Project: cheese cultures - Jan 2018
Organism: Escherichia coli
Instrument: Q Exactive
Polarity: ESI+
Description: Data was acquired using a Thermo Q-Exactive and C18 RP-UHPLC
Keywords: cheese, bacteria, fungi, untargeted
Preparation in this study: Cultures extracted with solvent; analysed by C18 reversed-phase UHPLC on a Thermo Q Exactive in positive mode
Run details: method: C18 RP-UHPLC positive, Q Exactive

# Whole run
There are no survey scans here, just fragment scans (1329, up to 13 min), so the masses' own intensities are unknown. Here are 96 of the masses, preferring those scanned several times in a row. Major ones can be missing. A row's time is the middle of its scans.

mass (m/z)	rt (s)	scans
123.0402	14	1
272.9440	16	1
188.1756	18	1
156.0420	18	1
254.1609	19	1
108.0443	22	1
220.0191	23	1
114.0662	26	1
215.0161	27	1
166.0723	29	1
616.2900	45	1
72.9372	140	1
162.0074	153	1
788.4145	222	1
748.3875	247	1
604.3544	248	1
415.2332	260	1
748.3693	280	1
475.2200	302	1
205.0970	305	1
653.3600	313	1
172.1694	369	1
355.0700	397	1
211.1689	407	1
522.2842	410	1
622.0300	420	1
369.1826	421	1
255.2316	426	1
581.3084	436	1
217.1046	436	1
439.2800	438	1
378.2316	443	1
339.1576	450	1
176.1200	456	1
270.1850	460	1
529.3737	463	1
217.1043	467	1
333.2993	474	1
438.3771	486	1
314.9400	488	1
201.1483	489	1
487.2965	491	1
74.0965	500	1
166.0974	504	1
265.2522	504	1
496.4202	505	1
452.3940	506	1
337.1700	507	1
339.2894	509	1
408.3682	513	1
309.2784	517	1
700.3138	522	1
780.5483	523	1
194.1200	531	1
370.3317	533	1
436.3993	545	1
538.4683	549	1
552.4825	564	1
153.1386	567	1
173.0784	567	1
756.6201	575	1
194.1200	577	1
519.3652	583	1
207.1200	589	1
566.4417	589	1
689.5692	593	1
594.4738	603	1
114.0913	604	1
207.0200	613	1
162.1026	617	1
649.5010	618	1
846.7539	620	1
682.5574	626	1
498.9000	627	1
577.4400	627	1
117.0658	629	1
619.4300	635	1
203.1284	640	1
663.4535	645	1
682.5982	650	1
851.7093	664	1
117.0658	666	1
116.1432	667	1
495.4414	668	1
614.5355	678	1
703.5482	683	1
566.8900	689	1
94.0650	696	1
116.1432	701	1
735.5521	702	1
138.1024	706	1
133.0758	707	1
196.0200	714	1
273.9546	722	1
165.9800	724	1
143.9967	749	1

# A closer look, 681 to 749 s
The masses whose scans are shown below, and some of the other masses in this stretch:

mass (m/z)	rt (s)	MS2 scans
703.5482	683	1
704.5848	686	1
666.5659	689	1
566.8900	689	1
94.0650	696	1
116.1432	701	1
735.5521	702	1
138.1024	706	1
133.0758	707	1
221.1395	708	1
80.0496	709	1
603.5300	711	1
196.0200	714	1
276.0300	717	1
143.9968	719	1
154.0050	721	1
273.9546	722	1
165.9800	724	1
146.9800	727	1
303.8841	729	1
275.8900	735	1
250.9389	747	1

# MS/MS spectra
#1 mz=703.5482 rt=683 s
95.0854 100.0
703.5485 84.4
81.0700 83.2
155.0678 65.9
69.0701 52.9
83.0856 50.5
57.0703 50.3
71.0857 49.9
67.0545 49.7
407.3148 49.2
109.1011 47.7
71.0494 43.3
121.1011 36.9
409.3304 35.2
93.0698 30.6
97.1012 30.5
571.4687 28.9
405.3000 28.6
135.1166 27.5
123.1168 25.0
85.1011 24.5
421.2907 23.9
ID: Ion formula probably C41H76NaO7+.
Annotated peaks: m/z 57.0703 C4H9+ | m/z 67.0545 C5H7+ | m/z 69.0701 C5H9+ | m/z 71.0494 C4H7O+ | m/z 71.0857 C5H11+ | m/z 81.0700 C6H9+ | m/z 83.0856 C6H11+ | m/z 85.1011 C6H13+ | m/z 93.0698 C7H9+ | m/z 95.0854 C7H11+ | m/z 97.1012 C7H13+ | m/z 109.1011 C8H13+ | m/z 121.1011 C9H13+ | m/z 123.1168 C9H15+ | m/z 135.1166 C10H15+ | m/z 155.0678 C6H12NaO3+ | m/z 405.3000 C25H41O4+ | m/z 421.2907 C23H42NaO5+ | m/z 571.4687 C35H64NaO4+ loss of C6H12O3 | m/z 703.5485 C41H76NaO7+ precursor

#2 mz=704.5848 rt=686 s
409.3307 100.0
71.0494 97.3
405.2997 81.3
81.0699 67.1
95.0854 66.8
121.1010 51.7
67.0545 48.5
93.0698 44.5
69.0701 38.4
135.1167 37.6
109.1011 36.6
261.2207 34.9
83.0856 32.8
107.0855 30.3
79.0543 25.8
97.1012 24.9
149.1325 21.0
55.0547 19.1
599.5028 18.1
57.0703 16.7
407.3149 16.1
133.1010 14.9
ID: Ion C43H78NO6+, likely [M+NH4]+ of C43H74O6; structure open. Likely class: Glycerolipids.
Annotated peaks: m/z 55.0547 C4H7+ | m/z 57.0703 C4H9+ | m/z 67.0545 C5H7+ | m/z 69.0701 C5H9+ | m/z 71.0494 C4H7O+ | m/z 79.0543 C6H7+ | m/z 81.0699 C6H9+ | m/z 83.0856 C6H11+ | m/z 93.0698 C7H9+ | m/z 95.0854 C7H11+ | m/z 97.1012 C7H13+ | m/z 107.0855 C8H11+ | m/z 109.1011 C8H13+ | m/z 121.1010 C9H13+ | m/z 133.1010 C10H13+ | m/z 135.1167 C10H15+ | m/z 149.1325 C11H17+ | m/z 261.2207 C18H29O+ | m/z 405.2997 C25H41O4+ | m/z 407.3149 C25H43O4+ | m/z 409.3307 C25H45O4+ | m/z 599.5028 C39H67O4+ loss of C4H11NO2

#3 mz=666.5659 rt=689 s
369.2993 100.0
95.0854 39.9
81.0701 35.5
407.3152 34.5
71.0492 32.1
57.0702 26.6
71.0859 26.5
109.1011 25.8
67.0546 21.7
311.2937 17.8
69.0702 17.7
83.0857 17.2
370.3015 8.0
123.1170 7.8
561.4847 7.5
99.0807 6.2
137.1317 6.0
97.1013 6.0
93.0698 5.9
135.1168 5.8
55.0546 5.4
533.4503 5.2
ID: Ion C40H76NO6+, likely [M+NH4]+ of C40H72O6; structure open. Likely class: Glycerolipids.
Annotated peaks: m/z 55.0546 C4H7+ | m/z 57.0702 C4H9+ | m/z 67.0546 C5H7+ | m/z 69.0702 C5H9+ | m/z 71.0492 C4H7O+ | m/z 71.0859 C5H11+ | m/z 81.0701 C6H9+ | m/z 83.0857 C6H11+ | m/z 93.0698 C7H9+ | m/z 95.0854 C7H11+ | m/z 97.1013 C7H13+ | m/z 99.0807 C6H11O+ | m/z 109.1011 C8H13+ | m/z 123.1170 C9H15+ | m/z 135.1168 C10H15+ | m/z 137.1317 C10H17+ | m/z 311.2937 C20H39O2+ | m/z 369.2993 C22H41O4+ | m/z 407.3152 C25H43O4+ | m/z 561.4847 C36H65O4+ loss of C4H11NO2

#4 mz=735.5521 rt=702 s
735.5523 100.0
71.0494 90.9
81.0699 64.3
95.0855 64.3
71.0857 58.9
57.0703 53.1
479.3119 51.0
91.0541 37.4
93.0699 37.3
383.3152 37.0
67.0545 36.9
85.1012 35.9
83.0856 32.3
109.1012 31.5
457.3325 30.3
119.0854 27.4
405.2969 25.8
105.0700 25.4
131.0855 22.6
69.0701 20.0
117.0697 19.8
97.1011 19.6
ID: Ion formula probably C45H76NaO6+.
Annotated peaks: m/z 57.0703 C4H9+ | m/z 67.0545 C5H7+ | m/z 69.0701 C5H9+ | m/z 71.0494 C4H7O+ | m/z 71.0857 C5H11+ | m/z 81.0699 C6H9+ | m/z 83.0856 C6H11+ | m/z 85.1012 C6H13+ | m/z 91.0541 C7H7+ | m/z 93.0699 C7H9+ | m/z 95.0855 C7H11+ | m/z 97.1011 C7H13+ | m/z 105.0700 C8H9+ | m/z 109.1012 C8H13+ | m/z 117.0697 C9H9+ | m/z 119.0854 C9H11+ | m/z 131.0855 C10H11+ | m/z 383.3152 C23H43O4+ | m/z 405.2969 C23H42NaO4+ | m/z 457.3325 C29H45O4+ | m/z 479.3119 C29H44NaO4+ | m/z 735.5523 C45H76NaO6+ precursor

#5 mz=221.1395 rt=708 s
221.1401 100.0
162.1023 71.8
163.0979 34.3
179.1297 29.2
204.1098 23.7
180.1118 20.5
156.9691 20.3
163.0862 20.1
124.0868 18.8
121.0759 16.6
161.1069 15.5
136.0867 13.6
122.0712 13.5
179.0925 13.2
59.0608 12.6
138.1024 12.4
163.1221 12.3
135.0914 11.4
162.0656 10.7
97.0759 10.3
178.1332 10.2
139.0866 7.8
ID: Ion formula probably C11H17N4O+.
Annotated peaks: m/z 59.0608 C2H7N2+ loss of C9H10N2O | m/z 97.0759 C5H9N2+ loss of C6H8N2O | m/z 121.0759 C7H9N2+ loss of C4H8N2O | m/z 122.0712 C6H8N3+ loss of C5H9NO | m/z 124.0868 C6H10N3+ loss of C5H7NO | m/z 135.0914 C8H11N2+ loss of C3H6N2O | m/z 136.0867 C7H10N3+ loss of C4H7NO | m/z 138.1024 C7H12N3+ loss of C4H5NO | m/z 139.0866 C7H11N2O+ loss of C4H6N2 | m/z 161.1069 C10H13N2+ loss of CH4N2O | m/z 162.0656 C8H8N3O+ loss of C3H9N | m/z 162.1023 C9H12N3+ loss of C2H5NO | m/z 163.0862 C9H11N2O+ loss of C2H6N2 | m/z 163.0979 C8H11N4+ loss of C3H6O | m/z 163.1221 C10H15N2+ loss of CH2N2O | m/z 178.1332 C10H16N3+ loss of HNCO | m/z 179.0925 C8H11N4O+ loss of C3H6 | m/z 179.1297 C9H15N4+ loss of C2H2O | m/z 221.1401 C11H17N4O+ precursor

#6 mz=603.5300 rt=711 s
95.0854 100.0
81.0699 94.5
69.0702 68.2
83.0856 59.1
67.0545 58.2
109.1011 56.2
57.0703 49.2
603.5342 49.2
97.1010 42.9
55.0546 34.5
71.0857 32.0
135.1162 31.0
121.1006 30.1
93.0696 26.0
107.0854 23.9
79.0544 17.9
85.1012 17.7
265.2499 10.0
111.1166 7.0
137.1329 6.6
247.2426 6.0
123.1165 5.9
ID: Ion C39H71O4+, likely [M+H-H2O]+ of C39H72O5; structure open. Likely class: Glycerolipids.
Annotated peaks: m/z 55.0546 C4H7+ | m/z 57.0703 C4H9+ | m/z 67.0545 C5H7+ | m/z 69.0702 C5H9+ | m/z 71.0857 C5H11+ | m/z 79.0544 C6H7+ | m/z 81.0699 C6H9+ | m/z 83.0856 C6H11+ | m/z 85.1012 C6H13+ | m/z 93.0696 C7H9+ | m/z 95.0854 C7H11+ | m/z 97.1010 C7H13+ | m/z 107.0854 C8H11+ | m/z 109.1011 C8H13+ | m/z 111.1166 C8H15+ | m/z 121.1006 C9H13+ | m/z 123.1165 C9H15+ | m/z 135.1162 C10H15+ | m/z 137.1329 C10H17+ | m/z 247.2426 C18H31+ | m/z 603.5342 C39H71O4+ precursor

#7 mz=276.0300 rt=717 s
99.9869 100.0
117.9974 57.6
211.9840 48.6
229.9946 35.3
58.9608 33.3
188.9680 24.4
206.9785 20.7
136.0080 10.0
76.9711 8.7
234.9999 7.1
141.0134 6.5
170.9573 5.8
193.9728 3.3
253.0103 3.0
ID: Reads as inorganic or metal-containing ion.

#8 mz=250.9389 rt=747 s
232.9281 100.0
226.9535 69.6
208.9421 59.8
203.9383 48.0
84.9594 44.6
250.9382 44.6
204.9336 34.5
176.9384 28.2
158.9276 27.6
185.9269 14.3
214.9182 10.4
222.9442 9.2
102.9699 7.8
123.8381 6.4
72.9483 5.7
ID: Reads as inorganic or metal-containing ion.

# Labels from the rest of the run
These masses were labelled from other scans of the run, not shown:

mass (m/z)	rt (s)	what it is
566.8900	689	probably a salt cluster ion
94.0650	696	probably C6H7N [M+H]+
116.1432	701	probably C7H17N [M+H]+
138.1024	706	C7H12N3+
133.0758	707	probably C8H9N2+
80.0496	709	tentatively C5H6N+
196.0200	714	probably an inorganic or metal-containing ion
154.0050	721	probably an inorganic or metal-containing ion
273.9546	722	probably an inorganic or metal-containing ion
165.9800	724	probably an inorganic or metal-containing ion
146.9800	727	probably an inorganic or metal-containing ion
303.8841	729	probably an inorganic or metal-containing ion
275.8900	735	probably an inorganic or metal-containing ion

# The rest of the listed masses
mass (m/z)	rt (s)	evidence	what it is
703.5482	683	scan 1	tentatively C41H76NaO7+
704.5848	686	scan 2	probably C43H74O6 [M+NH4]+
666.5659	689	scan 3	probably C40H72O6 [M+NH4]+
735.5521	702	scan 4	tentatively C45H76NaO6+
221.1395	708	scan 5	tentatively C11H17N4O+
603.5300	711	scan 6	probably C39H72O5 [M+H-H2O]+
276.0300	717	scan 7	probably an inorganic or metal-containing ion
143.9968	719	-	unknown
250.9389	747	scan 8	probably an inorganic or metal-containing ion